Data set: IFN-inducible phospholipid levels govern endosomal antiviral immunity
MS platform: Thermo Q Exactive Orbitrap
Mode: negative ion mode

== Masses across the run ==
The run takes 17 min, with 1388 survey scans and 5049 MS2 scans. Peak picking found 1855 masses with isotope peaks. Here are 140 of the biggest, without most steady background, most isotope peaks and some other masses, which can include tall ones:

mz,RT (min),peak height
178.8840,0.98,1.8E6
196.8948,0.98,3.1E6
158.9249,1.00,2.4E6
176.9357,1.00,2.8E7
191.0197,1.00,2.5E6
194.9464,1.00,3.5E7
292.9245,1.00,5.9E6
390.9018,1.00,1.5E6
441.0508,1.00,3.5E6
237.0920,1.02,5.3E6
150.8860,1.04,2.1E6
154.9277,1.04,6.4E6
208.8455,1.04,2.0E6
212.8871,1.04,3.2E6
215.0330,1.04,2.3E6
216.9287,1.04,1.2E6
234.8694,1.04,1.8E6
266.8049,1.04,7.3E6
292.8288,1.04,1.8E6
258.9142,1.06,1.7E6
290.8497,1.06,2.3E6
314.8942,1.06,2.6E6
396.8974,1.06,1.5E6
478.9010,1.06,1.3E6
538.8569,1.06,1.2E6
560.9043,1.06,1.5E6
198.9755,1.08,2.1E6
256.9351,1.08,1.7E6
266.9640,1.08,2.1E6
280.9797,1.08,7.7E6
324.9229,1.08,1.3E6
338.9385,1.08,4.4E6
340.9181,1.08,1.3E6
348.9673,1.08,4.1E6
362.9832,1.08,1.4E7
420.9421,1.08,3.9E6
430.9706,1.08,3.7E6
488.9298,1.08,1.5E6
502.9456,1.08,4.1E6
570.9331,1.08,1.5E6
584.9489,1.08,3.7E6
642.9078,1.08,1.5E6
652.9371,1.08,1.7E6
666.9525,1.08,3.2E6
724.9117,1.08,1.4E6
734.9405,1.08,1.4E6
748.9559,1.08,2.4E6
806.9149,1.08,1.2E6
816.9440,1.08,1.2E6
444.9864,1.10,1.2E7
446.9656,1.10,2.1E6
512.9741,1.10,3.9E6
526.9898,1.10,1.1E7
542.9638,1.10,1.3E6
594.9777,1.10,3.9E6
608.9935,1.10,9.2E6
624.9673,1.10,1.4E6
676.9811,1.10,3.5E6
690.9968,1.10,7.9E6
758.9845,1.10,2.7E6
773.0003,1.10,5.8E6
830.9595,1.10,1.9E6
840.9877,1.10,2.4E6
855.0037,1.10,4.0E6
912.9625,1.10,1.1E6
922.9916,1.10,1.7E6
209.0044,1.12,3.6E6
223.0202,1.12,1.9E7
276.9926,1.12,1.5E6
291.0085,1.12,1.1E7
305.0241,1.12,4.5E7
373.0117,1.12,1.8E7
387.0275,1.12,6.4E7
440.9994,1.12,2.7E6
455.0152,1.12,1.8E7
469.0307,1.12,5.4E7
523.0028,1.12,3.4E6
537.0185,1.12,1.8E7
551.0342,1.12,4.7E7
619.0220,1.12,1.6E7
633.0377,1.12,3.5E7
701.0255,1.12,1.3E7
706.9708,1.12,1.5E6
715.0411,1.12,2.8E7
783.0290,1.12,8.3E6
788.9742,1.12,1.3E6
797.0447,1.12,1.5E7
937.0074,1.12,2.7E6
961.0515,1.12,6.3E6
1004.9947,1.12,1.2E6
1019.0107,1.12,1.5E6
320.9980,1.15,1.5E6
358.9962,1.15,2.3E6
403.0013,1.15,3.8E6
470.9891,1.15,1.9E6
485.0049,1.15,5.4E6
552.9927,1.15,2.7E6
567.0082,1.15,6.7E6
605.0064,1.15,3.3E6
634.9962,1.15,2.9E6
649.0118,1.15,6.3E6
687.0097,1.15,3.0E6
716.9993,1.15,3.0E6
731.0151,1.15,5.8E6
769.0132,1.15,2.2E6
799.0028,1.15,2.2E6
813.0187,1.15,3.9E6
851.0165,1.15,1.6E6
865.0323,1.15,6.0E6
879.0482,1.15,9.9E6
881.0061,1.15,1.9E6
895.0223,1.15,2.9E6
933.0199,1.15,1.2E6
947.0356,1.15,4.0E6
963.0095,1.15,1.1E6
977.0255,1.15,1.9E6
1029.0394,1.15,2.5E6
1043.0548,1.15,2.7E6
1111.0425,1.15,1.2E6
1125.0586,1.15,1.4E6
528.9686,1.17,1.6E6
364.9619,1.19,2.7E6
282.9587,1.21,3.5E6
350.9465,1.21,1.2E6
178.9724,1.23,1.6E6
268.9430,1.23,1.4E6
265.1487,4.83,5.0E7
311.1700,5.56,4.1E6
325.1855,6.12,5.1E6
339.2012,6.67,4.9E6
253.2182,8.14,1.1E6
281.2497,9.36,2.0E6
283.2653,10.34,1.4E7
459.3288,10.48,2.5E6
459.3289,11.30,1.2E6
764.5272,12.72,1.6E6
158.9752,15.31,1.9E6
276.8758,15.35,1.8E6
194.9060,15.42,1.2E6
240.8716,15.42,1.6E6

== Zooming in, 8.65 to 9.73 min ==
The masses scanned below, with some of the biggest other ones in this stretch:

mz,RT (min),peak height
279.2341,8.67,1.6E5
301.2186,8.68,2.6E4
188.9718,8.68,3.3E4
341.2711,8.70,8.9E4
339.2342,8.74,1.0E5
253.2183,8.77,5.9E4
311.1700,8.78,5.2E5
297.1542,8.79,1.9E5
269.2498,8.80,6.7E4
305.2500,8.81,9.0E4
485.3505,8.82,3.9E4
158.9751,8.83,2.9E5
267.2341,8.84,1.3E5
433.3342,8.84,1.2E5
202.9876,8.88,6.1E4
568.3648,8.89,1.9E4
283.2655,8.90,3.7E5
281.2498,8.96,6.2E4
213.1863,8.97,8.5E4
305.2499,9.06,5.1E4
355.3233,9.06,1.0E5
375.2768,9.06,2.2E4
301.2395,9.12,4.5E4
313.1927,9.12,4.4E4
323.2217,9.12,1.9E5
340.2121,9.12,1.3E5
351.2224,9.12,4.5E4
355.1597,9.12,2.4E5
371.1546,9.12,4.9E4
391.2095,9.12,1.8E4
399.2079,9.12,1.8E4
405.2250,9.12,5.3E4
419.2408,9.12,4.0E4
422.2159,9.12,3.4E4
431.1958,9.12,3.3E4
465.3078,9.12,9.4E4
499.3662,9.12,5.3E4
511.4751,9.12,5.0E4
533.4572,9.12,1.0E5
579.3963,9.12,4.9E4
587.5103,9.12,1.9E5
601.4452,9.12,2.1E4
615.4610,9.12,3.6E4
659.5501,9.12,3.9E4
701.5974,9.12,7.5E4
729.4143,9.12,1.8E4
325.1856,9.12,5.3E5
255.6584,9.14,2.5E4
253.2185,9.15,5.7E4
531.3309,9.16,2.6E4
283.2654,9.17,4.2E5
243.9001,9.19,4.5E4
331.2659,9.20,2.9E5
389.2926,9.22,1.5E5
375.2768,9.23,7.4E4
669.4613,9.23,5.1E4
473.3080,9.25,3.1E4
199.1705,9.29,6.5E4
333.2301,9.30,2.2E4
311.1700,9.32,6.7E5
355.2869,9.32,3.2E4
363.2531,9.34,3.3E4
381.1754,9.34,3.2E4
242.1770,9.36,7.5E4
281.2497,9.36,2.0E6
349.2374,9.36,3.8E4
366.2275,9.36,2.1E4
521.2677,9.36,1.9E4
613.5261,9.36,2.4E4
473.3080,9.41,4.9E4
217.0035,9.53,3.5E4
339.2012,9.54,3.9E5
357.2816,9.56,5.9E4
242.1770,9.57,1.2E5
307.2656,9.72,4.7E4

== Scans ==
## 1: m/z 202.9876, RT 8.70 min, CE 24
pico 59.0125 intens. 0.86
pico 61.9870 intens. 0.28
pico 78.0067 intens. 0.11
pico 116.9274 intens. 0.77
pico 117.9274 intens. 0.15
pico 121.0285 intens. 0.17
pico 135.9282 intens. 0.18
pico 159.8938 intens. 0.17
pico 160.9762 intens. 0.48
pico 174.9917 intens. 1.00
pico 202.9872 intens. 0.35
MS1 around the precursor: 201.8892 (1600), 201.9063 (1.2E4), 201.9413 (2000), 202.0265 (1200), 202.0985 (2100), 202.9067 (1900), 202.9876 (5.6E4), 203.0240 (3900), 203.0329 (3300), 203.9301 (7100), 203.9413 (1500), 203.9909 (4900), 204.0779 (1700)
Mass differences fit CO to 174.9917, C2H2O to 160.9762. No formula scored well. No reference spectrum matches.

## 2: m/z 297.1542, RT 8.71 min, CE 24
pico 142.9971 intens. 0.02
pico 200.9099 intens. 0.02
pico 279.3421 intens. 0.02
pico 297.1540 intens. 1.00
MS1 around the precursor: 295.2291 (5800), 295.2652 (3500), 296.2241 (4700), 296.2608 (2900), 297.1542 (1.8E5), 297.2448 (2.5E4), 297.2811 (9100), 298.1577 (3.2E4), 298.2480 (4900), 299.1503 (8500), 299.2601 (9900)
Composition C16H25O3S-; not identified further. A better scan would help confirm this.

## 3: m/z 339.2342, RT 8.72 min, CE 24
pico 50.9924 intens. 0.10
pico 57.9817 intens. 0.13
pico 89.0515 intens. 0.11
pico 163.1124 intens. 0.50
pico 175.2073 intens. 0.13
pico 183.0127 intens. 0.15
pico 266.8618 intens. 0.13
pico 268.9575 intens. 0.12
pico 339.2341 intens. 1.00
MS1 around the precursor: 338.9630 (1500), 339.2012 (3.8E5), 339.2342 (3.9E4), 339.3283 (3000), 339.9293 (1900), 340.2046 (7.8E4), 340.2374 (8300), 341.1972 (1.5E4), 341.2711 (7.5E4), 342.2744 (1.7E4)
Best ion formula, uncertain: C23H31O2-. A better scan would help confirm this. The spectrum may be mixed.

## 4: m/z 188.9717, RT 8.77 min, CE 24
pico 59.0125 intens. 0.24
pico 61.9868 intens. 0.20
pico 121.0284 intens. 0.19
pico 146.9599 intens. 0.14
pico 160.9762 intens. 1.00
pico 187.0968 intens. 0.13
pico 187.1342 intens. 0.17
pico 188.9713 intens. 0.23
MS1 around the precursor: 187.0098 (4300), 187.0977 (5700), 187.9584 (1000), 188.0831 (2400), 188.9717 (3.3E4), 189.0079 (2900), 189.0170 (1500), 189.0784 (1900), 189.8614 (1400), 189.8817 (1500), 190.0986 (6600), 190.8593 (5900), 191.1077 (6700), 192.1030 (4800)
Likely inorganic or metal-containing ion. A better scan would help confirm this. Estimated probability 0.78.

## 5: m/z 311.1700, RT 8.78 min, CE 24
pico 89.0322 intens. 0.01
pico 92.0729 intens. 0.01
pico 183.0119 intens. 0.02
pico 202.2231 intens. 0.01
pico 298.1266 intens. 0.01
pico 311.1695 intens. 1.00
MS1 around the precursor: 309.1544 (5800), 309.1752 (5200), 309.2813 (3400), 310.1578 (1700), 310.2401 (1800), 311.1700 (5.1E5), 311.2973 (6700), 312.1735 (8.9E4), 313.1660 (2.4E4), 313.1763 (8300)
[M-H]- of C17H28O3S; a weak lead is C11-LAS, CCCCCCC(CCCC)c1ccc(S(=O)(=O)O)cc1 or something close to it.

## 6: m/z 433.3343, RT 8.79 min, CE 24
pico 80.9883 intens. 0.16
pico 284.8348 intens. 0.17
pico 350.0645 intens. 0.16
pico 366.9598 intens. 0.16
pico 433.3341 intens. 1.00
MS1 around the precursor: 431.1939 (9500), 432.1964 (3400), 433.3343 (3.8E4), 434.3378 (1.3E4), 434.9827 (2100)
Best ion formula, uncertain: C27H45O4-. A better scan would help confirm this.

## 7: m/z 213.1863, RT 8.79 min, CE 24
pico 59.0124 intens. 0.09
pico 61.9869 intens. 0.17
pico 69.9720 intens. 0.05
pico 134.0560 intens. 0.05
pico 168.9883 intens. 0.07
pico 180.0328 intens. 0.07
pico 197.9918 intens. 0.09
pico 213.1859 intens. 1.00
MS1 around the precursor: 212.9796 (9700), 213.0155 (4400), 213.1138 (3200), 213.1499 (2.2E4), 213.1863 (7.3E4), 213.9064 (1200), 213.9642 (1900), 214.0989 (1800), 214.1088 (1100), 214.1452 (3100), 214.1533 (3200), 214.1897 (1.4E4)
Best ion formula, uncertain: C13H25O2-. A better scan would help confirm this.

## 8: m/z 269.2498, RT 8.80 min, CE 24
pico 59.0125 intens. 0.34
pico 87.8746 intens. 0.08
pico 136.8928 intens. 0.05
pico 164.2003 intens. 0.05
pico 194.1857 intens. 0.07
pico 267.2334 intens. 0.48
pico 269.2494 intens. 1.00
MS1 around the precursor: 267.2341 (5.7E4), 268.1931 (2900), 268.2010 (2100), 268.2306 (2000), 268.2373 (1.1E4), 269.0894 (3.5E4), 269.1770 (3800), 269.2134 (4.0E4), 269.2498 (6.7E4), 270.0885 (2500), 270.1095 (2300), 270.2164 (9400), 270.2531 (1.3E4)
Composition C17H33O2-; not identified further. The spectrum may be mixed.

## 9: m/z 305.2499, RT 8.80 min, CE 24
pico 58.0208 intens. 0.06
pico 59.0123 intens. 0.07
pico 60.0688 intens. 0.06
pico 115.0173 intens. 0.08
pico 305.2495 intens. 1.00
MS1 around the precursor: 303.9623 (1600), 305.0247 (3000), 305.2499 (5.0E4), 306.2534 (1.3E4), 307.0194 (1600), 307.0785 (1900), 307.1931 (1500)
Best ion formula, uncertain: C20H33O2-.

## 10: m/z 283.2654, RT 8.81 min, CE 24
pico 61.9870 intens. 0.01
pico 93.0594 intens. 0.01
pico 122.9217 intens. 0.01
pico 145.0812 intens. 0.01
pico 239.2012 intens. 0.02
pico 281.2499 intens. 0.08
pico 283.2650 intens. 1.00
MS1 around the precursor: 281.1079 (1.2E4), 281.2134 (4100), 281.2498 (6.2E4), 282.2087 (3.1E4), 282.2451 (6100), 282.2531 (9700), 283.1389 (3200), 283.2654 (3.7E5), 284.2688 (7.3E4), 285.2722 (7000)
Composition C18H35O2-; not identified further.

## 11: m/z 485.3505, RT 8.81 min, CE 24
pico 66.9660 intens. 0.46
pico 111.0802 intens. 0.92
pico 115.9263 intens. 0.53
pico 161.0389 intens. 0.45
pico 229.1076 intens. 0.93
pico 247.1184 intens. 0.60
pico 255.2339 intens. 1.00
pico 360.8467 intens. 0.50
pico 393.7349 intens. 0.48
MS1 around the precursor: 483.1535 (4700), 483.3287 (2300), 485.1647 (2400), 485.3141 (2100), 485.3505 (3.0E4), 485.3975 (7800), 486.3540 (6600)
C27H49O7-; most likely C27H50O7 as [M-H]-. No structure assigned. Estimated probability 0.92. Likely class: Glycerolipids. A better scan would help confirm this.
Peak formulas, by exact mass:
255.2339 C16H31O2-
247.1184 C11H19O6-
229.1076 C11H17O5-

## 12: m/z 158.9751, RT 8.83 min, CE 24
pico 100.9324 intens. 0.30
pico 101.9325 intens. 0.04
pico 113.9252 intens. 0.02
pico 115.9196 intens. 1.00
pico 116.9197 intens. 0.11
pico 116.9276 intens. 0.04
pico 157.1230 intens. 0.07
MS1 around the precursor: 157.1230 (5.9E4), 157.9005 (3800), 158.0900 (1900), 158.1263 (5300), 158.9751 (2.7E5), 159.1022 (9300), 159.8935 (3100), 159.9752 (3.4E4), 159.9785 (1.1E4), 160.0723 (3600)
Likely inorganic or metal-containing ion. Estimated probability 0.80.

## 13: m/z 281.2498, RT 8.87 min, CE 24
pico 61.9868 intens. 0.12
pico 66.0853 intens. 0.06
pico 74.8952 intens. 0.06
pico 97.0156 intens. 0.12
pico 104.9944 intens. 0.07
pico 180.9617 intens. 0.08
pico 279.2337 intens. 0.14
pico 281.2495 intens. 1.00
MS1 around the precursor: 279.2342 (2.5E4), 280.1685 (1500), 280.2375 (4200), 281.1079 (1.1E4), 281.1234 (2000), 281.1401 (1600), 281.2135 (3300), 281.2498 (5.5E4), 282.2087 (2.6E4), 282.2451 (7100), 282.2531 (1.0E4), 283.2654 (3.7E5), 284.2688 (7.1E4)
Best ion formula, uncertain: C18H33O2-.

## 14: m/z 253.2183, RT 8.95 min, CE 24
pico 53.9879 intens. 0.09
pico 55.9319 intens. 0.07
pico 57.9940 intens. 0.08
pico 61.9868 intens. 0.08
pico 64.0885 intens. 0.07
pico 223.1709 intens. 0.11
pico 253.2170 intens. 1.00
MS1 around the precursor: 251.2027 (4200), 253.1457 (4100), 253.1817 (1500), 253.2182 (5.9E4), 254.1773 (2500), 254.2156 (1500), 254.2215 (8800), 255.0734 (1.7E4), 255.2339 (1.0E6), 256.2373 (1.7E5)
Best ion formula, uncertain: C16H29O2-.

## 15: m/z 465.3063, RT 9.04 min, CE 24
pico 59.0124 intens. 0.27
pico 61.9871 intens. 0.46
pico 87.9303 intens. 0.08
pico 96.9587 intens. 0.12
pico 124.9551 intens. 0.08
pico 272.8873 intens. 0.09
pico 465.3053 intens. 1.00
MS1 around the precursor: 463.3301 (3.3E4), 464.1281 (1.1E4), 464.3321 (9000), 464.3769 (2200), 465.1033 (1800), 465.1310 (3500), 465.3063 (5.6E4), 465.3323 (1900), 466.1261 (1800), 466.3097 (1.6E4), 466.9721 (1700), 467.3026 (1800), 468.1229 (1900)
Best ion formula, uncertain: C27H45O4S-.

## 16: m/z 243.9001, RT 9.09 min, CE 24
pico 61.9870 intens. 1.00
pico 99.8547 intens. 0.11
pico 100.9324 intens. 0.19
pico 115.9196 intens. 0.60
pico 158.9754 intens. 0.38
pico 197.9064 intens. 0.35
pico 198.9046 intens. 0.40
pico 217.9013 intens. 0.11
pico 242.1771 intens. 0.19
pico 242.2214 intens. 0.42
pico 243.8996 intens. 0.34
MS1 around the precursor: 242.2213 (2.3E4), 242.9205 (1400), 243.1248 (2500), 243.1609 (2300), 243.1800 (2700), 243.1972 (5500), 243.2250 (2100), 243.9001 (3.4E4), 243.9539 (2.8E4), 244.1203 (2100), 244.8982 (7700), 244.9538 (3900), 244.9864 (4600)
Likely inorganic or metal-containing ion. Estimated probability 0.80. The spectrum may be mixed.

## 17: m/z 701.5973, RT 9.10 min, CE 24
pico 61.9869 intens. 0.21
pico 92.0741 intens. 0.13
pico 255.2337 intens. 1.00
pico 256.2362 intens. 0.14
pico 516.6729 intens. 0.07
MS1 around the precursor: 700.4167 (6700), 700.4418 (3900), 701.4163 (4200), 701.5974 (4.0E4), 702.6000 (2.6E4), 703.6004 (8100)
Candidate ion formulas, none certain: C41H81O8- 0.33. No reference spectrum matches.

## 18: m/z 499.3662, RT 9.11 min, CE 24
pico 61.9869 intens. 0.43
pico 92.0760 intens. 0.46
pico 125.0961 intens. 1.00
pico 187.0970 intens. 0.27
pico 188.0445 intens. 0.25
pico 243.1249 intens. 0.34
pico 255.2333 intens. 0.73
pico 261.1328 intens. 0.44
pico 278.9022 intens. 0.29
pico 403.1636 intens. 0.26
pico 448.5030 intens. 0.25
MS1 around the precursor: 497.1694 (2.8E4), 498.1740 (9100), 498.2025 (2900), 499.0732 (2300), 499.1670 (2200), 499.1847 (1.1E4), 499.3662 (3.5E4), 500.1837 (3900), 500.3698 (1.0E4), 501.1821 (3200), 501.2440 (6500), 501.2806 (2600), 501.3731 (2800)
Best ion formula, uncertain: C28H51O7-. A better scan would help confirm this.

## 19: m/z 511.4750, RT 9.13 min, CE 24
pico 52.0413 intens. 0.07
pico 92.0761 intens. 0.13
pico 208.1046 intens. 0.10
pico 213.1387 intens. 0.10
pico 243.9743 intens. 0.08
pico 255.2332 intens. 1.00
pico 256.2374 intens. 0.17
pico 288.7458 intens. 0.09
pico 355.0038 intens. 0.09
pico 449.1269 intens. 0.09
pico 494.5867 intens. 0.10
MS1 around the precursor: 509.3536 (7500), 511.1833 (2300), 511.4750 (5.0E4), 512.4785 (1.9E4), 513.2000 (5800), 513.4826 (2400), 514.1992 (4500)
Composition C32H63O4-; not identified further. A better scan would help confirm this. Estimated probability 0.96.
Peak formulas, by exact mass:
255.2332 C16H31O2-

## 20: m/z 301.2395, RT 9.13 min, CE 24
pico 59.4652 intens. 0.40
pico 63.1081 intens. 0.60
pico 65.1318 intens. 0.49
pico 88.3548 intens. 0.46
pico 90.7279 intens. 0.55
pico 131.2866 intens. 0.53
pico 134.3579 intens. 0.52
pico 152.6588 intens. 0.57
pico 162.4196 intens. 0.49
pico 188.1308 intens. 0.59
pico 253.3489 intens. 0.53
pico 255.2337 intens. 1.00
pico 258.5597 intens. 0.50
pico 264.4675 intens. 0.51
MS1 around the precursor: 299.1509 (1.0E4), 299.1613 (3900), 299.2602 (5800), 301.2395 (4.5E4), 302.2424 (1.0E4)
Best ion formula, uncertain: C17H33O4-. A better scan would help confirm this. Much of the strong signal is not assigned to this ion.

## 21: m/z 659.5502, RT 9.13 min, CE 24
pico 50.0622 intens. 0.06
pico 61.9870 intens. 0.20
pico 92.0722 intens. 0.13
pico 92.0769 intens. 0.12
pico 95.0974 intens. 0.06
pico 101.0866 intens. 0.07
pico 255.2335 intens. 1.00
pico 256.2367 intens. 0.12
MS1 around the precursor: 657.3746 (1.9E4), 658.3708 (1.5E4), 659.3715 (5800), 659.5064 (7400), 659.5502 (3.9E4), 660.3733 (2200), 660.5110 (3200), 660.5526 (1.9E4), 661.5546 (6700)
Candidate ion formulas, none certain: C38H75O8- 0.43. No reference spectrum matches.

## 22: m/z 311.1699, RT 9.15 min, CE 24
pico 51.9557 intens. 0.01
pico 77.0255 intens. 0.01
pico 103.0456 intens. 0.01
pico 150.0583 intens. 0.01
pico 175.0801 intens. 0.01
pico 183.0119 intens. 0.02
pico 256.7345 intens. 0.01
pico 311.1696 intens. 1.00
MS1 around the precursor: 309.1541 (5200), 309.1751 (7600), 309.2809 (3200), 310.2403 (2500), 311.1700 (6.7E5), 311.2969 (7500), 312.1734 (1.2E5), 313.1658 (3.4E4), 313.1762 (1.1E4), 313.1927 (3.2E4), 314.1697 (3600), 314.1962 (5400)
[M-H]- of C17H28O3S; a weak lead is C11-LAS, CCCCCCC(CCCC)c1ccc(S(=O)(=O)O)cc1 or something close to it.

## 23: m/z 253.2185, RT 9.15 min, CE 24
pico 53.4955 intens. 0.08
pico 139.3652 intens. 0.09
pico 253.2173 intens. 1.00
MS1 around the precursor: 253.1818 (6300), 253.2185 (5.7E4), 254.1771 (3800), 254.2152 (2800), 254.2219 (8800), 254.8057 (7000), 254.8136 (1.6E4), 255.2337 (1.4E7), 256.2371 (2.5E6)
Best ion formula, uncertain: C16H29O2-. A better scan would help confirm this.

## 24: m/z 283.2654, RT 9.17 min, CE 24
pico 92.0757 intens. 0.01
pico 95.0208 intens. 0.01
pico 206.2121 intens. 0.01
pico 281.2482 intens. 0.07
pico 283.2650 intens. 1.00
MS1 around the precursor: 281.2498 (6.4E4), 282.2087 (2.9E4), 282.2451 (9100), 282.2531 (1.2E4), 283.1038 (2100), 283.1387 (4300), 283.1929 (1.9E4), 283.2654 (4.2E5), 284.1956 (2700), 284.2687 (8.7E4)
C18H35O2-; most likely C18H36O2 as [M-H]-. No structure assigned.

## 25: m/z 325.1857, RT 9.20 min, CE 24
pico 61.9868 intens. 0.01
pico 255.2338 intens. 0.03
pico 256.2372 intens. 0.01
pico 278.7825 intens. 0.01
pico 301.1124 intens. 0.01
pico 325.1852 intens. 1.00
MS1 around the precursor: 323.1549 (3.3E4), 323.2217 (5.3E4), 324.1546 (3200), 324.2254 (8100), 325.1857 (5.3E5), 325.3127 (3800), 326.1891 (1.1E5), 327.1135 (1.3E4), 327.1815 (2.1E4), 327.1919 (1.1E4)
Composition C18H29O3S-; not identified further. A better scan would help confirm this.

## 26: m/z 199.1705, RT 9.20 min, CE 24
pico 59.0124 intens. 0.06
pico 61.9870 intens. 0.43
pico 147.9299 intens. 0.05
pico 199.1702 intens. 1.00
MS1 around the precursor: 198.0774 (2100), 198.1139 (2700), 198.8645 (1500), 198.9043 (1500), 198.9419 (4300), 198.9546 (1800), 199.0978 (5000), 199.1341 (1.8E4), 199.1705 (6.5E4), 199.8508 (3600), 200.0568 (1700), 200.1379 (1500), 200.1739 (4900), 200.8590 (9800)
Likely inorganic or metal-containing ion. A better scan would help confirm this. Estimated probability 0.78.

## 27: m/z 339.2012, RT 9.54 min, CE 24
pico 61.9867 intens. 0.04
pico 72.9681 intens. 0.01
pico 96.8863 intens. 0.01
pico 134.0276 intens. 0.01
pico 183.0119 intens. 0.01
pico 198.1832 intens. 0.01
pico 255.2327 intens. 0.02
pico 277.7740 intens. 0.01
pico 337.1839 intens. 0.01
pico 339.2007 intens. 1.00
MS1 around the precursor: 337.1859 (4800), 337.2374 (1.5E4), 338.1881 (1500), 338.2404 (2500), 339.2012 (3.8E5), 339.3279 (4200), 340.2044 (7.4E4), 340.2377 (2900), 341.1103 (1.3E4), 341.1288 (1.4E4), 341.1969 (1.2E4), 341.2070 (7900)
Best ion formula, uncertain: C19H31O3S-. A better scan would help confirm this.

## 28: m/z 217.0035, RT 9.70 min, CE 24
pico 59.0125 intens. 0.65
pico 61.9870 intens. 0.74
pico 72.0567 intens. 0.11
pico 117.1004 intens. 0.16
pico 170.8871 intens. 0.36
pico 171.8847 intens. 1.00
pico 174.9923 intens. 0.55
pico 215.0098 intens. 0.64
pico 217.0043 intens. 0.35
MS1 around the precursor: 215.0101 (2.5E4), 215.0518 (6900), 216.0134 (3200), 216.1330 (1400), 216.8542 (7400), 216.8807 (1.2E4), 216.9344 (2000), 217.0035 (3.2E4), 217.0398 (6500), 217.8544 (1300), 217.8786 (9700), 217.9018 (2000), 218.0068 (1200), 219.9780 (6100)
Mass differences fit C2H2O to 174.9923. No formula scored well. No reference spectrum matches.

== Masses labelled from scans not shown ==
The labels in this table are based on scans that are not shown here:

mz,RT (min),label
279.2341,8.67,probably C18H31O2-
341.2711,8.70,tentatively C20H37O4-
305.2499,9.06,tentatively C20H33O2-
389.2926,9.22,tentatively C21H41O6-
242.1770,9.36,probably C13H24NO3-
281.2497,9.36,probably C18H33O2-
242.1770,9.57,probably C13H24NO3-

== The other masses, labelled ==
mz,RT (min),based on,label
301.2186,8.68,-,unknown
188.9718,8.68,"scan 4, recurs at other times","probably an inorganic or metal-containing ion (perhaps background, or a peak's tail)"
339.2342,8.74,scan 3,tentatively C23H31O2- (the spectrum may be mixed)
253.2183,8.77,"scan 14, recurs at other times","tentatively C16H29O2- (perhaps background, or a peak's tail)"
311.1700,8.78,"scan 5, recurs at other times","tentatively C11-LAS or an isomer, C17H28O3S [M-H]-, usually a lab contaminant (perhaps background, or a peak's tail)"
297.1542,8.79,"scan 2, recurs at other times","probably C16H25O3S- (perhaps background, or a peak's tail)"
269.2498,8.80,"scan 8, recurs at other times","probably C17H33O2- (the spectrum may be mixed) (perhaps background, or a peak's tail)"
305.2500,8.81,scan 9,tentatively C20H33O2-
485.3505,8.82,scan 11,probably C27H50O7 [M-H]-
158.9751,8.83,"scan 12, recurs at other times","probably an inorganic or metal-containing ion (perhaps background, or a peak's tail)"
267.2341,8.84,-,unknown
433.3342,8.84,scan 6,tentatively C27H45O4-
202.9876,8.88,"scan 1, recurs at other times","unknown (perhaps background, or a peak's tail)"
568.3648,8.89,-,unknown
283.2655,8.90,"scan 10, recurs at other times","probably C18H35O2- (perhaps background, or a peak's tail)"
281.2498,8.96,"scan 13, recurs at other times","tentatively C18H33O2- (perhaps background, or a peak's tail)"
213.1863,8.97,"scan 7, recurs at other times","tentatively C13H25O2- (perhaps background, or a peak's tail)"
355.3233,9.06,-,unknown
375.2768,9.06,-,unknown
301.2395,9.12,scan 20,"tentatively C17H33O4- (the spectrum may be mixed), which with 323.2217, 511.4751 and 533.4572 fits [M+HCOO]- of C16H32O2"
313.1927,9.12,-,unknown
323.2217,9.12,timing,probably [M-H+HCOONa]- of the molecule that gives 301.2395 (tentatively C16H32O2)
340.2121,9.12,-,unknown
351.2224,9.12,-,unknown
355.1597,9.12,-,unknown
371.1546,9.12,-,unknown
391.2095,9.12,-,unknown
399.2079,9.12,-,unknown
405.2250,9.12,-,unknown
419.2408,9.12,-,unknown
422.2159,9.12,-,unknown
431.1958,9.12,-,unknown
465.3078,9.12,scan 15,tentatively C27H45O4S-
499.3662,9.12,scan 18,tentatively C28H51O7-
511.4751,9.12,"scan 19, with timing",probably [2M-H]- of the molecule that gives 301.2395 (tentatively C16H32O2)
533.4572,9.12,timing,probably [2M+Na-2H]- of the molecule that gives 301.2395 (tentatively C16H32O2)
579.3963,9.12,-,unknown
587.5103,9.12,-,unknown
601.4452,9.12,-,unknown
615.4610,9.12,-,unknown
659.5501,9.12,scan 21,unknown
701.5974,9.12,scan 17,unknown
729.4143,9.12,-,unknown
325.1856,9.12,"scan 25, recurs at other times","probably C18H29O3S- (perhaps background, or a peak's tail)"
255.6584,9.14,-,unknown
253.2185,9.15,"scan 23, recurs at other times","tentatively C16H29O2- (perhaps background, or a peak's tail)"
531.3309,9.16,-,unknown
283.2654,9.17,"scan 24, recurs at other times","probably C18H36O2 [M-H]- (perhaps background, or a peak's tail)"
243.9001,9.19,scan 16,probably an inorganic or metal-containing ion
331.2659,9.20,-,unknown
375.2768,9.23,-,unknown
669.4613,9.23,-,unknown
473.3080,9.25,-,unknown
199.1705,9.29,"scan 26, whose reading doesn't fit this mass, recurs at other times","unknown (perhaps background, or a peak's tail)"
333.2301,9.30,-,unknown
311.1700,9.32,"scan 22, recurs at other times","tentatively C11-LAS or an isomer, C17H28O3S [M-H]-, usually a lab contaminant (perhaps background, or a peak's tail)"
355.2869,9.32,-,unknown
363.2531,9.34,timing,probably [M-H+CH3COONa]- of the molecule that gives 281.2497 (C18H34O2)
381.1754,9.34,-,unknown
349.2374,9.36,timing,probably [M-H+HCOONa]- of the molecule that gives 281.2497 (C18H34O2)
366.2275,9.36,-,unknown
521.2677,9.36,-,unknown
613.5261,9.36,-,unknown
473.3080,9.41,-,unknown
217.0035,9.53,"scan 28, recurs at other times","unknown (perhaps background, or a peak's tail)"
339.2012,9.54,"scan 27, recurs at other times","tentatively C19H31O3S- (perhaps background, or a peak's tail)"
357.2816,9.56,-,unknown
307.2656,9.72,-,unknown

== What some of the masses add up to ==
- At 9.12 min, 4 masses probably come from one molecule, C16H32O2: 301.2395 [M+HCOO]-, 323.2217 [M-H+HCOONa]-, 511.4751 [2M-H]- and 533.4572 [2M+Na-2H]-.
- At 9.36 min, 3 masses probably come from one molecule, C18H34O2: 281.2497 [M-H]-, 349.2374 [M-H+HCOONa]- and 363.2531 [M-H+CH3COONa]-.